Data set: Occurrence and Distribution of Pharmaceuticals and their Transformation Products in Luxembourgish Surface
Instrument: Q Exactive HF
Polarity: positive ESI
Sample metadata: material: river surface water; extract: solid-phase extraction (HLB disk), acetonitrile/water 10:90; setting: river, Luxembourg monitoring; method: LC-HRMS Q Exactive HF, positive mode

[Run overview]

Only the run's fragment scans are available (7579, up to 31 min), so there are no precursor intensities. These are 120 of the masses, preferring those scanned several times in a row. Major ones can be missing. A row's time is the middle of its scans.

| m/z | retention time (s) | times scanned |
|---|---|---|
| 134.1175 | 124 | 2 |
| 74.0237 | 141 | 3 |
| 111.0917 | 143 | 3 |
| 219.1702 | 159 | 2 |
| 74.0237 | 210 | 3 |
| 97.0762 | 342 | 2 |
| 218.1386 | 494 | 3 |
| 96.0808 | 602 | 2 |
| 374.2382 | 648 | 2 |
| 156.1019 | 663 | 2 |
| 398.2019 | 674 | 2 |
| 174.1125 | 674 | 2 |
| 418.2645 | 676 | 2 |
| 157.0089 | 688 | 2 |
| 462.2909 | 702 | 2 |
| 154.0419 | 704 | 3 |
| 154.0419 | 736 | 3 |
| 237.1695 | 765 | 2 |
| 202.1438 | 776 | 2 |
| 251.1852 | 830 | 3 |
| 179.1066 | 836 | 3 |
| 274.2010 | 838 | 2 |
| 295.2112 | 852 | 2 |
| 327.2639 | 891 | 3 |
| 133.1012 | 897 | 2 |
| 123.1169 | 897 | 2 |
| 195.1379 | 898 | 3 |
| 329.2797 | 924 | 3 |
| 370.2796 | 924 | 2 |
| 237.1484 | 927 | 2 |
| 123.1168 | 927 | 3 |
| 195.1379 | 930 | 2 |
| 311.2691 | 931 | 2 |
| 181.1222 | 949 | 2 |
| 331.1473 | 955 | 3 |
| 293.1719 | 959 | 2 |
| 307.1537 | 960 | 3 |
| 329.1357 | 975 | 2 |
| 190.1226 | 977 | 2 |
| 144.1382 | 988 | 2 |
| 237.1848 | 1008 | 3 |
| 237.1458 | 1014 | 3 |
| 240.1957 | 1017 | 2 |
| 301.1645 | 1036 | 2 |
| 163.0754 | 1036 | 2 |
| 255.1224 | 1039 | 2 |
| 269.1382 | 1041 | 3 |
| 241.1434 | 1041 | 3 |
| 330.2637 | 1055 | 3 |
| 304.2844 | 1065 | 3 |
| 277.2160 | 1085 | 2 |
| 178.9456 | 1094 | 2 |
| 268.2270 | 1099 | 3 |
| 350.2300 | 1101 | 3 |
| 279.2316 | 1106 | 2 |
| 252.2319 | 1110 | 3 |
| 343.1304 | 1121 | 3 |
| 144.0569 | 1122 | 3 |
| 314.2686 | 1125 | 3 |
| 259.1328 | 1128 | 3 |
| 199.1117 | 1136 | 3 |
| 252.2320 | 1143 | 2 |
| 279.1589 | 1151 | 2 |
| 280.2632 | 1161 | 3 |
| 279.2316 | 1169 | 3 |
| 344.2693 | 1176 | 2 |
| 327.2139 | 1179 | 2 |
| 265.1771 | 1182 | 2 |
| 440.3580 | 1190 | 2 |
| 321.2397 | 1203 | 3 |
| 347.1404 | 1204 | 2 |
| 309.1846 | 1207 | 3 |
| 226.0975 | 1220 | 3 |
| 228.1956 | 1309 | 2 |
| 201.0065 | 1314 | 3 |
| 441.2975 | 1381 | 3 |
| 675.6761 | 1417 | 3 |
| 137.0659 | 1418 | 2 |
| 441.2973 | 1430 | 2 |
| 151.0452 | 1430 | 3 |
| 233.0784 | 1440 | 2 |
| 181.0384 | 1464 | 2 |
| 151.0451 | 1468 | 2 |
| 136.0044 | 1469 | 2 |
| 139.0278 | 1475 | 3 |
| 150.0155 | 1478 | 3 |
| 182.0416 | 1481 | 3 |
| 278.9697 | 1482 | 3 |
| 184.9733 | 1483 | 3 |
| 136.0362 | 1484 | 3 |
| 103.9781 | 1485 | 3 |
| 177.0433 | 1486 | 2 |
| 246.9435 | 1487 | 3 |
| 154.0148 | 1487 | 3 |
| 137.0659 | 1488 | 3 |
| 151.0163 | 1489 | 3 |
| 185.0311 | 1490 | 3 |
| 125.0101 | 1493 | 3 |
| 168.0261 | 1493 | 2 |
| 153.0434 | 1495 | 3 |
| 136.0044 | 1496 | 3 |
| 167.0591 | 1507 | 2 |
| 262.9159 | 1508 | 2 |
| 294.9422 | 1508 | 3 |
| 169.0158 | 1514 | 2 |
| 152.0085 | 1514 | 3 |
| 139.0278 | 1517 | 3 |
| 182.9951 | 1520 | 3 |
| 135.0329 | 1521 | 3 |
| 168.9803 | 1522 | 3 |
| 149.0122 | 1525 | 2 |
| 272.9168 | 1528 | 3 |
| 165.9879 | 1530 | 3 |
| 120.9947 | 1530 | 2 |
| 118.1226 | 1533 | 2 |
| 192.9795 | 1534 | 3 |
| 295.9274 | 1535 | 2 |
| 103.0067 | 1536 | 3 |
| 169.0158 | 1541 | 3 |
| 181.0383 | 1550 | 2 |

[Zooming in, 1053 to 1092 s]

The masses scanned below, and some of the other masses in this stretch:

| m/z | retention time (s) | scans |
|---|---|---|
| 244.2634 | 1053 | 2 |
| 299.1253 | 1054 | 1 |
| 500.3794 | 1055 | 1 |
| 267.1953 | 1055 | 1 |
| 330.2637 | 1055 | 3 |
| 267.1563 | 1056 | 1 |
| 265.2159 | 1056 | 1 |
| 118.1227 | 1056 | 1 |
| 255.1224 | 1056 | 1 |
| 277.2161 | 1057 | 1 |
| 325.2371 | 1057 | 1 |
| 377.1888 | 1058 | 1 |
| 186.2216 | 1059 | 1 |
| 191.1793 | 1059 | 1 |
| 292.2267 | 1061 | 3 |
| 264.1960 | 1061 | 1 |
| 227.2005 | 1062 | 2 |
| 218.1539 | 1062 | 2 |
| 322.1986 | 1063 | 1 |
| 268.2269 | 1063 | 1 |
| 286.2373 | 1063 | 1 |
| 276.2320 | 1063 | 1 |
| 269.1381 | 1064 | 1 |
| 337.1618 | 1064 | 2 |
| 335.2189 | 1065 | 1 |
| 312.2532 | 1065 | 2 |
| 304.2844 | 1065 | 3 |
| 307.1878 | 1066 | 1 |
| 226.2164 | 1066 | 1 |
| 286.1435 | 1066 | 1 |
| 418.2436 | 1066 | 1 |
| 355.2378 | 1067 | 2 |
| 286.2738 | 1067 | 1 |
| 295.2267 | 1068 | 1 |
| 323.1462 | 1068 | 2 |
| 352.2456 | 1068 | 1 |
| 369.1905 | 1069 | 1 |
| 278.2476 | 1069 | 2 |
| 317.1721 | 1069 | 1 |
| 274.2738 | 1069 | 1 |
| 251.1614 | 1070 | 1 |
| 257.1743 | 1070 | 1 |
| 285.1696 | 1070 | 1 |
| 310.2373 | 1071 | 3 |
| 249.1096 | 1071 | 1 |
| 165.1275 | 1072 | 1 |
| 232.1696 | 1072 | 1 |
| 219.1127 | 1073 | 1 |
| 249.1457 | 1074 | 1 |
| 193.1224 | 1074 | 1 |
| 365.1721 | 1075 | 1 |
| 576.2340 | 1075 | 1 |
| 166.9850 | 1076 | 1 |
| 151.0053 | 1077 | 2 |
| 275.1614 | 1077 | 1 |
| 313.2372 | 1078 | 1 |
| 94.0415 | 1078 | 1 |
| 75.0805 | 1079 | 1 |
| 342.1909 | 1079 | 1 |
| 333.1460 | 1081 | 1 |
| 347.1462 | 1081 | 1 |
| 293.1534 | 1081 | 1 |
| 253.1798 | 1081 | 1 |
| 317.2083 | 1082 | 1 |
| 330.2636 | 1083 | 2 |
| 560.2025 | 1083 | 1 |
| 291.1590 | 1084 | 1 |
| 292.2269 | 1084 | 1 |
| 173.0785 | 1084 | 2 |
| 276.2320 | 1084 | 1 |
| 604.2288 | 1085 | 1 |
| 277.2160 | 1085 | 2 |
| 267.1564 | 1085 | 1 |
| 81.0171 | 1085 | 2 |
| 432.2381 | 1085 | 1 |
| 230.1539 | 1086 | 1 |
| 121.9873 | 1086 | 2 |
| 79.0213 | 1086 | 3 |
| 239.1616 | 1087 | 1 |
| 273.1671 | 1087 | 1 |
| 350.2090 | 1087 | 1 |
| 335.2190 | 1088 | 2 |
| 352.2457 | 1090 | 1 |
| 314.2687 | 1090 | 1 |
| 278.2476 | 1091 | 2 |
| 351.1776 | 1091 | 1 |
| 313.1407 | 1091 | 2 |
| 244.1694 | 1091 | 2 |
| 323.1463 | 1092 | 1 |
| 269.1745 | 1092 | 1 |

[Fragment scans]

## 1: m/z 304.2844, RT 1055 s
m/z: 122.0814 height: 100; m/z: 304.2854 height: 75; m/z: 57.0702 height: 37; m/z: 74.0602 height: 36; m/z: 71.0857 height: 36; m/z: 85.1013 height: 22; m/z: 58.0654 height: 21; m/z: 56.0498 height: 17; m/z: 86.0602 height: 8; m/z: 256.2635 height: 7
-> Peaks explained: 122.0814 C4H12NO3+, 57.0702 C4H9+. Composition C17H38NO3+; not identified further. Confidence 0.96.

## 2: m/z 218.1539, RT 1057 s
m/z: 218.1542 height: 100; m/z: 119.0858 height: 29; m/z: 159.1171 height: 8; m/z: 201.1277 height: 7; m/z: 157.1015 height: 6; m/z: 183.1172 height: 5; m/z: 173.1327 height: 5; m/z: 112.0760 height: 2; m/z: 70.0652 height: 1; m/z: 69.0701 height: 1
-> Assigned product ions: 201.1277 C14H17O+, 159.1171 C12H15+, 157.1015 C12H13+, 119.0858 C9H11+. Composition C14H20NO+; not identified further. Confidence 0.99.

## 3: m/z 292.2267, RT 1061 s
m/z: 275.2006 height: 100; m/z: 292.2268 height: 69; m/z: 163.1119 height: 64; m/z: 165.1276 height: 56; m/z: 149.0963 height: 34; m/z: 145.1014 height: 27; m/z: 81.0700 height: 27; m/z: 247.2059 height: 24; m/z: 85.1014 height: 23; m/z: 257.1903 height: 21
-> Mass differences fit NH3 to 275.2006, H2O + NH3 to 257.1903, CH3NO to 247.2059. Ion formula probably C18H30NO2+. This scan alone may not settle the call. Confidence 0.86.

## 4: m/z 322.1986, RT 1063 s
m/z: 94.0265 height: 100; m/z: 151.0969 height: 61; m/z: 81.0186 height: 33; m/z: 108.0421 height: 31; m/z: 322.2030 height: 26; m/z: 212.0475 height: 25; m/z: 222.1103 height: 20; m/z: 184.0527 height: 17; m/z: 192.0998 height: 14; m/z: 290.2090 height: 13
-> Candidate ion formulas, none certain: C16H29NNaO4+ 0.12.

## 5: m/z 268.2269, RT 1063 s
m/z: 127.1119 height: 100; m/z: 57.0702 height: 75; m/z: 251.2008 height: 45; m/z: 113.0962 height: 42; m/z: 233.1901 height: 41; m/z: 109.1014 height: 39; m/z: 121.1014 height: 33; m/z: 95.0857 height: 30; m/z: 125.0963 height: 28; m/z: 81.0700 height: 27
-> Peaks explained: 251.2008 C16H27O2+, 127.1119 C8H15O+, 113.0962 C7H13O+, 57.0702 C4H9+. Composition C16H30NO2+; not identified further. Confidence 0.99.

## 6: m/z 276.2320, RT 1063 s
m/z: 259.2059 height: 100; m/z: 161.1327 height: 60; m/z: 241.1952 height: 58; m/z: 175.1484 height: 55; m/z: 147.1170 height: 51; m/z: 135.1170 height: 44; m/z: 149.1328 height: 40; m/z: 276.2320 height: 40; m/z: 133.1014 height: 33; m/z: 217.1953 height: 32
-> Assigned product ions: 259.2059 C18H27O+, 241.1952 C18H25+, 161.1327 C12H17+. Composition C18H30NO+; not identified further. Confidence 0.98.

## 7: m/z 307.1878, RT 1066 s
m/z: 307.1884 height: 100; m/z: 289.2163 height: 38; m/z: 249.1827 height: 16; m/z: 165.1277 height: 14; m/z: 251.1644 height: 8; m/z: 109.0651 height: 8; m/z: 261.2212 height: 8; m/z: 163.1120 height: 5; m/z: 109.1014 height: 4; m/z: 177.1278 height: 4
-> Small ions: 165.1277 C11H17O+, 109.1014 C8H13+, 109.0651 C7H9O+.

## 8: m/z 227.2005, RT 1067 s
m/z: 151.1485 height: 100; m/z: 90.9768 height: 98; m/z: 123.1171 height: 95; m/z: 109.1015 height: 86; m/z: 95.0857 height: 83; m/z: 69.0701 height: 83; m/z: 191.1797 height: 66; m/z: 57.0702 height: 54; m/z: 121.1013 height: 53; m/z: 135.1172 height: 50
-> Fragment formulas: 151.1485 C11H19+, 123.1171 C9H15+, 109.1015 C8H13+. Ion C14H27O2+, likely [M+H]+ of C14H26O2; structure open. Confidence 0.91.

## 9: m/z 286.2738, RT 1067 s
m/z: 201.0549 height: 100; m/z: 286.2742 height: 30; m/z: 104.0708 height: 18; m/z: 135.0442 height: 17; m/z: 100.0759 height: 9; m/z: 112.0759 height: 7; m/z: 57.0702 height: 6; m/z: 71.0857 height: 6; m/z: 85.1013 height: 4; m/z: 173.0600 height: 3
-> Composition C17H36NO2+; not identified further. Another ion of the same compound would help confirm this.

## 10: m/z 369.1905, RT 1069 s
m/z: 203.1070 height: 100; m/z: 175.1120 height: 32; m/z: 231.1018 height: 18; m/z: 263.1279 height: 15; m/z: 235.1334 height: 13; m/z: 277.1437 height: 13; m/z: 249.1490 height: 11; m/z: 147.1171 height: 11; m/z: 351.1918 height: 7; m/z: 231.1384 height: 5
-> Assigned ions: 277.1437 C16H21O4+, 263.1279 C15H19O4+, 249.1490 C15H21O3+, 235.1334 C14H19O3+, 203.1070 C13H15O2+, 175.1120 C12H15O+. Ion C19H29O7+, likely [M+H]+ of C19H28O7; structure open. Confidence 0.95.

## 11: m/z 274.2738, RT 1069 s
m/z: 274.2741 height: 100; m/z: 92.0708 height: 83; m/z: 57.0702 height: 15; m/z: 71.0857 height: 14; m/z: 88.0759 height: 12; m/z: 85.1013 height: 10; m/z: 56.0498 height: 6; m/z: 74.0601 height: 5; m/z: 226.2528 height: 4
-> Fragment formulas: 92.0708 C3H10NO2+, 88.0759 C4H10NO+, 85.1013 C6H13+, 71.0857 C5H11+, 57.0702 C4H9+, 56.0498 C3H6N+. Ion C16H36NO2+, likely [M+H]+ of C16H35NO2; structure open. Confidence 0.76.

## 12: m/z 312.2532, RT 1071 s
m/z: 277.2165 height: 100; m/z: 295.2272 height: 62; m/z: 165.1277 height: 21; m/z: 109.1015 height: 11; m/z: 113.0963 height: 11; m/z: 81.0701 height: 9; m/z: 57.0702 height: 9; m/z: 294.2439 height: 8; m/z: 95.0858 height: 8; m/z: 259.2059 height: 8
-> Assigned ions: 295.2272 C18H31O3+, 277.2165 C18H29O2+, 165.1277 C11H17O+, 109.1015 C8H13+, 81.0701 C6H9+, 57.0702 C4H9+. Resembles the [M+NH4]+ spectrum of 5-(1,2,4a,5-tetramethyl-7-oxo-3,4,8,8a-tetrahydro-2H-naphthalen-1-yl)-3-methylpentanoic acid (CC1=CC(=O)CC2C1(C)CCC(C)C2(C)CCC(C)CC(=O)O, m/z 338.2690); the precursor differs by -C2H2. Ion C18H34NO3+, neutral C18H30O3. The formula is firmer than the structure.

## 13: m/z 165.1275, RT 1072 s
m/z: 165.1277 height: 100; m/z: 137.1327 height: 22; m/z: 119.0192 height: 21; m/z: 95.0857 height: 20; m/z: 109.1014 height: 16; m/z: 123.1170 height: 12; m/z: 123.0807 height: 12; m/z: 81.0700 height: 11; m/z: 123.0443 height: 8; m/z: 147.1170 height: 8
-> Assigned product ions: 137.1327 C10H17+, 109.1014 C8H13+, 95.0857 C7H11+. Composition C11H17O+; not identified further. Confidence 1.00.

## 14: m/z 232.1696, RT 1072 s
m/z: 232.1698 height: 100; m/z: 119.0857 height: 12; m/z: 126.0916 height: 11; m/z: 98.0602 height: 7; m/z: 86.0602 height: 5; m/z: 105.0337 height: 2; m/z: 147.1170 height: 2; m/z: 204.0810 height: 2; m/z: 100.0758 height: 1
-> Assigned ions: 126.0916 C7H12NO+, 119.0857 C9H11+, 98.0602 C5H8NO+. Ion C15H22NO+, likely [M+H]+ of C15H21NO; structure open. Confidence 0.96. Class: Benzene and substituted derivatives.

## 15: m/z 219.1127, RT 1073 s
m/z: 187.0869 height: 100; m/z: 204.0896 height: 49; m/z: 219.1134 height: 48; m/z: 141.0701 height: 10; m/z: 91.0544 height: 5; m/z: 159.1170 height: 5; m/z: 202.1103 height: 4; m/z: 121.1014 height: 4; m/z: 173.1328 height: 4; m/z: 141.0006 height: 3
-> Mass differences fit CH4O to 187.0869. Fragments: 187.0869 C11H11N2O+, 141.0701 C11H9+, 91.0544 C7H7+. Ion C12H15N2O2+, likely [M+H]+ of C12H14N2O2; structure open. Confidence 0.85.
Chance of each structure for C12H14N2O2 [M+H]+:
- 1,3,3-trimethyl-2-methylidene-5-nitroindole, C=C1N(C)c2ccc([N+](=O)[O-])cc2C1(C)C, p=0.13
- 2,2,4-trimethyl-6-nitro-1H-quinoline, CC1=CC(C)(C)Nc2ccc([N+](=O)[O-])cc21, p=0.11
- none of these, p=0.76

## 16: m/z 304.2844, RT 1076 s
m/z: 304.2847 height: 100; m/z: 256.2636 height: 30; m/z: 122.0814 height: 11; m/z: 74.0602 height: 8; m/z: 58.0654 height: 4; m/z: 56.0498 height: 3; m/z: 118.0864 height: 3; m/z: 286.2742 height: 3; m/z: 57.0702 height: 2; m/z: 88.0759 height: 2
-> Fragments: 256.2636 C16H34NO+, 122.0814 C4H12NO3+. Tentatively N,N-bis(2-hydroxyethyl)tridecan-1-amine oxide, CCCCCCCCCCCCC[N+]([O-])(CCO)CCO or a related isomer (C17H37NO3, [M+H]+). Confidence 0.56. Class: Organonitrogen compounds.

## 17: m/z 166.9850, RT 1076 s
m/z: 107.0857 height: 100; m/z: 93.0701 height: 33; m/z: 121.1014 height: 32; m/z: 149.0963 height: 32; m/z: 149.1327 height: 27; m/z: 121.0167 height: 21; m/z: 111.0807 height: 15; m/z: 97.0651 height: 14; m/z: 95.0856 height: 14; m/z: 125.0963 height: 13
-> Likely inorganic or metal-containing ion. This scan alone may not settle the call. Confidence 0.78.

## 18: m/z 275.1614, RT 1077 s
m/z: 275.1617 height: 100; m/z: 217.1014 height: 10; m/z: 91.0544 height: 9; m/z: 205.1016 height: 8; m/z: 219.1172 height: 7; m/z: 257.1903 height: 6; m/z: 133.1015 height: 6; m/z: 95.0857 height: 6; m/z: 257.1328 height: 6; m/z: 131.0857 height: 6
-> Ion formula probably C15H24NaO3+. Another ion of the same compound would help confirm this. Confidence 0.81.

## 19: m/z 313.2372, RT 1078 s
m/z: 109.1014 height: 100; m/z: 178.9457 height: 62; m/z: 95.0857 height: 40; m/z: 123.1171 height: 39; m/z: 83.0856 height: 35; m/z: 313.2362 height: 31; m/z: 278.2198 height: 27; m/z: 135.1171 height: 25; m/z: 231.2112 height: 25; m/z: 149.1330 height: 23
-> Peaks explained: 123.1171 C9H15+, 109.1014 C8H13+, 95.0857 C7H11+. Composition C18H33O4+; not identified further. Confidence 0.99.

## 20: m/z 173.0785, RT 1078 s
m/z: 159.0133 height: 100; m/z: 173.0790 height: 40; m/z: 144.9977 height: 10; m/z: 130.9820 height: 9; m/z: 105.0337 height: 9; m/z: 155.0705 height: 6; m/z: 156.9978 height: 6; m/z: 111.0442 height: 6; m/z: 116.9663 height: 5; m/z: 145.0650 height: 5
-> Ion formula probably C6H14NaO4+. Another ion of the same compound would help confirm this. Some main peaks are unassigned, so the spectrum may be mixed.

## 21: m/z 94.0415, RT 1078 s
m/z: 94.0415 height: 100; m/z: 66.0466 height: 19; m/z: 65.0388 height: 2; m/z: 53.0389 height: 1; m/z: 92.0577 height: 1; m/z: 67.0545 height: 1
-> Mass differences fit CO to 66.0466. Small ions: 65.0388 C5H5+, 53.0389 C4H5+.

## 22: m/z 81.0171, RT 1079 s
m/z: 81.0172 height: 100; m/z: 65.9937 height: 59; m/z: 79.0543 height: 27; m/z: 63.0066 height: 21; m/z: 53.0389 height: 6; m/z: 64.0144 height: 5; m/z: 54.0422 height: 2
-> Mass differences fit H2O to 63.0066.

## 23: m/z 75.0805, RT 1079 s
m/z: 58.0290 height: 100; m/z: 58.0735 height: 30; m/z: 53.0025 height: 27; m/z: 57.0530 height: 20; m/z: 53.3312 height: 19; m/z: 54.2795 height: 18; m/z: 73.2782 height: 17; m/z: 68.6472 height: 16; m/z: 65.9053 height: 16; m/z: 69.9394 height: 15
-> Ion C4H11O+, likely [M+H]+ of C4H10O; structure open.

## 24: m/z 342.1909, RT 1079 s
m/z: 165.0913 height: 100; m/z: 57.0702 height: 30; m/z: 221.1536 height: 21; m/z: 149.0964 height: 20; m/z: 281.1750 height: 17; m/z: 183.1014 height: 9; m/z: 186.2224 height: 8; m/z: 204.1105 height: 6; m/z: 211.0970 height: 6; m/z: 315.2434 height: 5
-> Assigned product ions: 221.1536 C14H21O2+, 165.0913 C10H13O2+, 149.0964 C10H13O+, 57.0702 C4H9+. Ion C17H28NO6+, likely [M+NH4]+ of C17H24O6; structure open. Confidence 0.85.

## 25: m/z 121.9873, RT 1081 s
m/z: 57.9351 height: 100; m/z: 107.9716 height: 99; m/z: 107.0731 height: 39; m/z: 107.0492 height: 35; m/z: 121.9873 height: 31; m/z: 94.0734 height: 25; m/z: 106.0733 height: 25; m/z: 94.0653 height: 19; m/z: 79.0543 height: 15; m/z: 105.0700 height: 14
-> Likely inorganic or metal-containing ion. This scan alone may not settle the call. Confidence 0.78.

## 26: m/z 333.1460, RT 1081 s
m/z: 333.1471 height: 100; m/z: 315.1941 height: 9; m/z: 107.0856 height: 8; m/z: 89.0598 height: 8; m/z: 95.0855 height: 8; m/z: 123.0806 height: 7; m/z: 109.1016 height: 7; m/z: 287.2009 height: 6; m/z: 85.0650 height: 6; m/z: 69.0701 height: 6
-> Assigned product ions: 107.0856 C8H11+, 95.0855 C7H11+. Ion formula probably C17H26KO4+. Confidence 0.69.

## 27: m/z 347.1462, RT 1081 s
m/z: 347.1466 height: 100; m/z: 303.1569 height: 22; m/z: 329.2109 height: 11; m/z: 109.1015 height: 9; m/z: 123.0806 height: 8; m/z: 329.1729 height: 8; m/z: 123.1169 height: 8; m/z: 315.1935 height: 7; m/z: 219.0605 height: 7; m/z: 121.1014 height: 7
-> Elutes with scan 24, and the two masses fit one molecule, C17H24O6, as [M+NH4]+ there and [M+Na]+ here. That would make the ion C17H24NaO6+.

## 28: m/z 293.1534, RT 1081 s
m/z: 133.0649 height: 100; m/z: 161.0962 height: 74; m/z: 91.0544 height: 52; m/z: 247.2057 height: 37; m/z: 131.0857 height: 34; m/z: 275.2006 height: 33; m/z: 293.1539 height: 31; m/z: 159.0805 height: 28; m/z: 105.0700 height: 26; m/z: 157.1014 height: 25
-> Assigned ions: 161.0962 C11H13O+, 159.0805 C11H11O+, 133.0649 C9H9O+, 131.0857 C10H11+, 105.0700 C8H9+, 91.0544 C7H7+. Composition C20H21O2+; not identified further. Confidence 0.98.

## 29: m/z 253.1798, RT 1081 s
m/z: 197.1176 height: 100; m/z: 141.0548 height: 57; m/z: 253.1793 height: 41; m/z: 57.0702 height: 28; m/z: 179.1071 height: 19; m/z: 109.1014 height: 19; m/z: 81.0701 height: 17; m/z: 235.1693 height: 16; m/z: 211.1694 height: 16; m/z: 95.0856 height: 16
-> Fragments: 197.1176 C11H17O3+, 141.0548 C7H9O3+. Ion C15H25O3+, likely [M+H]+ of C15H24O3; structure open. Confidence 0.91.

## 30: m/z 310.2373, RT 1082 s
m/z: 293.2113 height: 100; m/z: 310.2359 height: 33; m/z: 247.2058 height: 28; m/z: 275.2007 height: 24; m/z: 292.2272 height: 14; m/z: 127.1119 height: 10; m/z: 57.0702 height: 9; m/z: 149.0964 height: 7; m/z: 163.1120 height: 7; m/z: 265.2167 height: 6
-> Composition C18H32NO3+; not identified further. Confidence 1.00.

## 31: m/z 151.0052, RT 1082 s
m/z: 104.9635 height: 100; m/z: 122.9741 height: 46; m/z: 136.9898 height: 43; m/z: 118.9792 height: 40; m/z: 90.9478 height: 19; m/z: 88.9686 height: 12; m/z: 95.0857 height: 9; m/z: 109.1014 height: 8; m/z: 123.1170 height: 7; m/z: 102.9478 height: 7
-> Likely inorganic or metal-containing ion. Confidence 0.80.

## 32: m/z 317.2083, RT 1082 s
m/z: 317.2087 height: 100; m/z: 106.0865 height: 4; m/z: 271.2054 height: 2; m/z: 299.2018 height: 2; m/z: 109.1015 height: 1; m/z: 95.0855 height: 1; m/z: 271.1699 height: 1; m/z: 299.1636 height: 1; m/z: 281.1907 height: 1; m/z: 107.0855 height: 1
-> Small ions: 109.1015 C8H13+, 107.0855 C8H11+, 106.0865 C4H12NO2+, 95.0855 C7H11+.

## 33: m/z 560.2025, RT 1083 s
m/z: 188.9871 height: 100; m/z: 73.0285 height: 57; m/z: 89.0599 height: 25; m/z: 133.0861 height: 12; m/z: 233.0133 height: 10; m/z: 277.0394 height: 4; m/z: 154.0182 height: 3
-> Small ions: 133.0861 C6H13O3+, 89.0599 C4H9O2+, 73.0285 C3H5O2+. Commonly read as 89.0599 (polyethylene glycol unit), though other structures fit. Candidate ion formulas, none certain: C21H40NO12P2+ 0.36.

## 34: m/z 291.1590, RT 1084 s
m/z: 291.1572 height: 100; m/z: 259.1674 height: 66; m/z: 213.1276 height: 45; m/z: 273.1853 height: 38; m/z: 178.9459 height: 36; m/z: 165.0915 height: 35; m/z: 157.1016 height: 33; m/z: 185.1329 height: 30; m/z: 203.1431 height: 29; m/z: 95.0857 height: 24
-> Fragment formulas: 213.1276 C15H17O+, 165.0915 C10H13O2+. Ion formula probably C17H23O4+. Confidence 0.76.

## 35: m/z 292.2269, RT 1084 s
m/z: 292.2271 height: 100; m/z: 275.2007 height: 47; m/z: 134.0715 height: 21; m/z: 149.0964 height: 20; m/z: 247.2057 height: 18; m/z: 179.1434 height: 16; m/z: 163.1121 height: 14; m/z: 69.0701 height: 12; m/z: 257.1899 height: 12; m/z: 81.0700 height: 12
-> Mass differences fit NH3 to 275.2007, H2O + NH3 to 257.1899, CH3NO to 247.2057. Fragments: 275.2007 C18H27O2+, 149.0964 C10H13O+. Ion formula probably C18H30NO2+. Confidence 0.89.
Chance of each structure for C18H26O2 [M+NH4]+:
- Nandrolone, CC12CCC3C4CCC(=O)C=C4CCC3C1CCC2O, p=0.16
- none of these, p=0.84

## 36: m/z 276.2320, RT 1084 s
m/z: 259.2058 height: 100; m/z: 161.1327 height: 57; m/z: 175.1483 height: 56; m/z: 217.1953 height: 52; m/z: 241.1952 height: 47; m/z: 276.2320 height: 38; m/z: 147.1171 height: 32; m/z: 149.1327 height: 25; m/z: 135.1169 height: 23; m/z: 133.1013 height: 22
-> Peaks explained: 259.2058 C18H27O+, 175.1483 C13H19+, 161.1327 C12H17+. Composition C18H30NO+; not identified further. Confidence 0.98.

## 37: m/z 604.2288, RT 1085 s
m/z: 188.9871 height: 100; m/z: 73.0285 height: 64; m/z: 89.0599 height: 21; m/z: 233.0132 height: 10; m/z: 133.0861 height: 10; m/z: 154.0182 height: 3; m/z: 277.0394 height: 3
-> Small ions: 133.0861 C6H13O3+, 89.0599 C4H9O2+, 73.0285 C3H5O2+. Commonly read as 89.0599 (polyethylene glycol unit), though other structures fit. Candidate ion formulas, none certain: C25H44KNO11P+ 0.39.

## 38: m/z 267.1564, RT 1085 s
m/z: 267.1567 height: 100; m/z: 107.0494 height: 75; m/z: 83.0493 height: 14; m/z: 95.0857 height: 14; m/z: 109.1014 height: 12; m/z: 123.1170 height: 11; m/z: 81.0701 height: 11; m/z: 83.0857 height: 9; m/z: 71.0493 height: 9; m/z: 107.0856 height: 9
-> Ion formula probably C13H24NaO4+. Another ion of the same compound would help confirm this. Confidence 0.52.

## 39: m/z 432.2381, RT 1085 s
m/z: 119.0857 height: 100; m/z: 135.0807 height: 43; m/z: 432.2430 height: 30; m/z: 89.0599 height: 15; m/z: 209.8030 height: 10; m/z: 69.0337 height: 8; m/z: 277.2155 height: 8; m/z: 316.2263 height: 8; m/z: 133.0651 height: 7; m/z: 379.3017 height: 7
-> Assigned product ions: 277.2155 C18H29O2+, 135.0807 C9H11O+, 119.0857 C9H11+, 69.0337 C4H5O+. Ion formula probably C24H34NO6+. Confidence 0.87.

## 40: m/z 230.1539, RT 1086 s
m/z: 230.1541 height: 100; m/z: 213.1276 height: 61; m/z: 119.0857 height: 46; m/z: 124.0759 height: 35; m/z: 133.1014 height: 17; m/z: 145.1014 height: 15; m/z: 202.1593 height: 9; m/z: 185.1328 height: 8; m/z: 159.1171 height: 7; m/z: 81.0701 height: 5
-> Assigned ions: 213.1276 C15H17O+, 119.0857 C9H11+. Ion C15H20NO+, likely [M+H]+ of C15H19NO; structure open. Confidence 0.71.

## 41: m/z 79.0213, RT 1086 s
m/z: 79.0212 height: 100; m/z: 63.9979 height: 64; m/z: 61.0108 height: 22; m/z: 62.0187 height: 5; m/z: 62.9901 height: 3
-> Mass differences fit H2O to 61.0108. Best structure, with high confidence: Dimethyl sulfoxide, C[S+](C)[O-] (C2H6OS, [M+H]+). Confidence 0.90.
Chance of each structure for C2H6OS [M+H]+:
- Dimethyl sulfoxide, C[S+](C)[O-], p=0.90
- none of these, p=0.10

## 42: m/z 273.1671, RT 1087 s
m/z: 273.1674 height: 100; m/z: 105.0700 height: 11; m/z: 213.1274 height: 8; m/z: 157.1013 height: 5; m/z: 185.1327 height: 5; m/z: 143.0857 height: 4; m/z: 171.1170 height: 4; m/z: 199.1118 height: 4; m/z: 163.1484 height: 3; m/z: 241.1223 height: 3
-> Small ions: 171.1170 C13H15+, 163.1484 C12H19+, 157.1013 C12H13+, 143.0857 C11H11+, 105.0700 C8H9+.

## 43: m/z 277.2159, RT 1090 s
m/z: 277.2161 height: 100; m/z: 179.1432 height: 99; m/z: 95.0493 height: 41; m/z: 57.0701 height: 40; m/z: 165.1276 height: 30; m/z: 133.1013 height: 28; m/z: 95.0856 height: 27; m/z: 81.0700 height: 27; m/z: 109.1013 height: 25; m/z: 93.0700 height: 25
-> Fragment formulas: 179.1432 C12H19O+, 95.0493 C6H7O+, 57.0701 C4H9+. Composition C18H29O2+; not identified further. May be an in-source fragment. Confidence 1.00.

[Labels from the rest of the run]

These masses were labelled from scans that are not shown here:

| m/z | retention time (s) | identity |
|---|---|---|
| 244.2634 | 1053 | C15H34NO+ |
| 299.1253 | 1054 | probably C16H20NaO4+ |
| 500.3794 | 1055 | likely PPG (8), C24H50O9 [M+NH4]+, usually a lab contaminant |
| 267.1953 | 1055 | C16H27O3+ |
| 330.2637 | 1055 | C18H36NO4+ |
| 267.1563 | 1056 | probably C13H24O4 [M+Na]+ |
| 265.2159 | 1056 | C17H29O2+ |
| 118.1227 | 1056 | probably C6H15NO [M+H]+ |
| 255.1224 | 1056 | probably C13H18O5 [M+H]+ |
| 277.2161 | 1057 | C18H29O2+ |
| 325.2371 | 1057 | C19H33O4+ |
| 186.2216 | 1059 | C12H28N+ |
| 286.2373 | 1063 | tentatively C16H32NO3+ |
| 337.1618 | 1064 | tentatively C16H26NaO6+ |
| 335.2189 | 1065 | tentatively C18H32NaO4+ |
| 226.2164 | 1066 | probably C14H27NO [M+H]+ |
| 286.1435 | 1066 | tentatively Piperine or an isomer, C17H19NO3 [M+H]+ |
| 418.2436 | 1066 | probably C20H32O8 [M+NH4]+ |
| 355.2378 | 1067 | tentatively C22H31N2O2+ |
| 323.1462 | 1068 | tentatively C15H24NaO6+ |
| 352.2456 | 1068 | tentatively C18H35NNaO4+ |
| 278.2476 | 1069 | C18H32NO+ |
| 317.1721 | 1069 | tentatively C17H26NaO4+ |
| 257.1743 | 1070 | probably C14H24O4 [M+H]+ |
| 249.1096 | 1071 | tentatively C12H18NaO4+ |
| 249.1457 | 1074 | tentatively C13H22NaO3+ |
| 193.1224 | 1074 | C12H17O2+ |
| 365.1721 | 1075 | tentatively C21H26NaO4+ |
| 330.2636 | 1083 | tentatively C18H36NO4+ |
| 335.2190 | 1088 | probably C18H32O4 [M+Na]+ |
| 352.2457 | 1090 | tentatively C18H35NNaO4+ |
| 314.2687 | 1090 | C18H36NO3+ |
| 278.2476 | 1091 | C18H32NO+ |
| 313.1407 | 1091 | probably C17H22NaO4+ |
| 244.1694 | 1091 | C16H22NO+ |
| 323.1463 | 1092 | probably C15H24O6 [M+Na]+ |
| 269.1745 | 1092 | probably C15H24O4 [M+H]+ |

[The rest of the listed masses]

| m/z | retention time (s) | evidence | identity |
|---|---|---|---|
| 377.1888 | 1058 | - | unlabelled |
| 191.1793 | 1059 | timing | probably [M+H-2H2O]+ of the molecule that gives 227.2005 (C14H26O2) |
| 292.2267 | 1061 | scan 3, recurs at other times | tentatively C18H30NO2+ (perhaps background, or a peak's tail) |
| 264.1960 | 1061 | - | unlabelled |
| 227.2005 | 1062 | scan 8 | probably C14H26O2 [M+H]+ |
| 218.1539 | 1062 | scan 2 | C14H20NO+ |
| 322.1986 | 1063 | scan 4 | unlabelled |
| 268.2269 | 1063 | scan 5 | C16H30NO2+ |
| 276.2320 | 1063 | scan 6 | C18H30NO+ |
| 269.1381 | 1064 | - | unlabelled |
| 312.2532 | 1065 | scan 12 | probably C18H30O3 [M+NH4]+ |
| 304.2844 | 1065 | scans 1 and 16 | tentatively N,N-bis(2-hydroxyethyl)tridecan-1-amine oxide or an isomer, C17H37NO3 [M+H]+, usually a lab contaminant |
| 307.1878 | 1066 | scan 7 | unlabelled |
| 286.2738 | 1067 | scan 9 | probably C17H36NO2+ |
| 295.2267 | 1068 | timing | probably [M+H]+ of the molecule that gives 312.2532 (C18H30O3) |
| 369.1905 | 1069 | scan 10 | probably C19H28O7 [M+H]+ |
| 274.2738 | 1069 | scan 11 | probably C16H35NO2 [M+H]+ |
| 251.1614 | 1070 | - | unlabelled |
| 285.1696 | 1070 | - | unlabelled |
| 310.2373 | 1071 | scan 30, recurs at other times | C18H32NO3+ (perhaps background, or a peak's tail) |
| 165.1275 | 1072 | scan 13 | C11H17O+ |
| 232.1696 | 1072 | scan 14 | probably C15H21NO [M+H]+ |
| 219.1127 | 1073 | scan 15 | probably C12H14N2O2 [M+H]+ |
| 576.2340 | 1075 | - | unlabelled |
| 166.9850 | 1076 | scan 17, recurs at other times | probably an inorganic or metal-containing ion (perhaps background, or a peak's tail) |
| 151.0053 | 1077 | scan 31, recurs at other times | probably an inorganic or metal-containing ion (perhaps background, or a peak's tail) |
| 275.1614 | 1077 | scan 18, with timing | probably [M+Na]+ of the molecule that gives 253.1798 (C15H24O3) |
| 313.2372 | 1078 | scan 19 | C18H33O4+ |
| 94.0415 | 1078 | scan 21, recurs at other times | unlabelled (perhaps background, or a peak's tail) |
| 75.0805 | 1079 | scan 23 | probably C4H10O [M+H]+ |
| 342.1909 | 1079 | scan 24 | probably C17H24O6 [M+NH4]+ |
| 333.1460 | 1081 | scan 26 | tentatively C17H26KO4+ |
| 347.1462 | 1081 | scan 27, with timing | probably [M+Na]+ of the molecule that gives 342.1909 (C17H24O6) |
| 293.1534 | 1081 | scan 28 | C20H21O2+ |
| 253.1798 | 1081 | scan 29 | probably C15H24O3 [M+H]+ |
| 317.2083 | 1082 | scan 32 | unlabelled |
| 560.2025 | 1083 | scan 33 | unlabelled |
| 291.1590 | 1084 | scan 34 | tentatively C17H23O4+ |
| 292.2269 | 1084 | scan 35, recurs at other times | tentatively C18H30NO2+ (perhaps background, or a peak's tail) |
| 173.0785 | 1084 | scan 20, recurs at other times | tentatively C6H14NaO4+ (the spectrum may be mixed) (perhaps background, or a peak's tail) |
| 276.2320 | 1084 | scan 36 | C18H30NO+ |
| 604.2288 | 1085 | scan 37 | unlabelled |
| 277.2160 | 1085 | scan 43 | C18H29O2+ |
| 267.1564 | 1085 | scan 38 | tentatively C13H24NaO4+ |
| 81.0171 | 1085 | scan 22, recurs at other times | unlabelled (perhaps background, or a peak's tail) |
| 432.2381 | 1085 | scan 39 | tentatively C24H34NO6+ |
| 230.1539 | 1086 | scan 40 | probably C15H19NO [M+H]+ |
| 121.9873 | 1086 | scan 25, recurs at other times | probably an inorganic or metal-containing ion (perhaps background, or a peak's tail) |
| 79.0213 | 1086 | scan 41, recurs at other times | Dimethyl sulfoxide, C2H6OS [M+H]+, usually a lab contaminant (perhaps background, or a peak's tail) |
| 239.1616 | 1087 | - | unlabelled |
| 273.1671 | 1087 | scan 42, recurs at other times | unlabelled (perhaps background, or a peak's tail) |
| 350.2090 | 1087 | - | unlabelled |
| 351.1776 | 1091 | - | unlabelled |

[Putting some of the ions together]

- At 1062 s, 2 masses probably come from one molecule, C14H26O2: 227.2005 [M+H]+ and 191.1793 [M+H-2H2O]+.
- At 1065 s, 2 masses probably come from one molecule, C18H30O3: 312.2532 [M+NH4]+ and 295.2267 [M+H]+.
- At 1079 s, 2 masses probably come from one molecule, C17H24O6: 342.1909 [M+NH4]+ and 347.1462 [M+Na]+.
- At 1081 s, 2 masses probably come from one molecule, C15H24O3: 253.1798 [M+H]+ and 275.1614 [M+Na]+.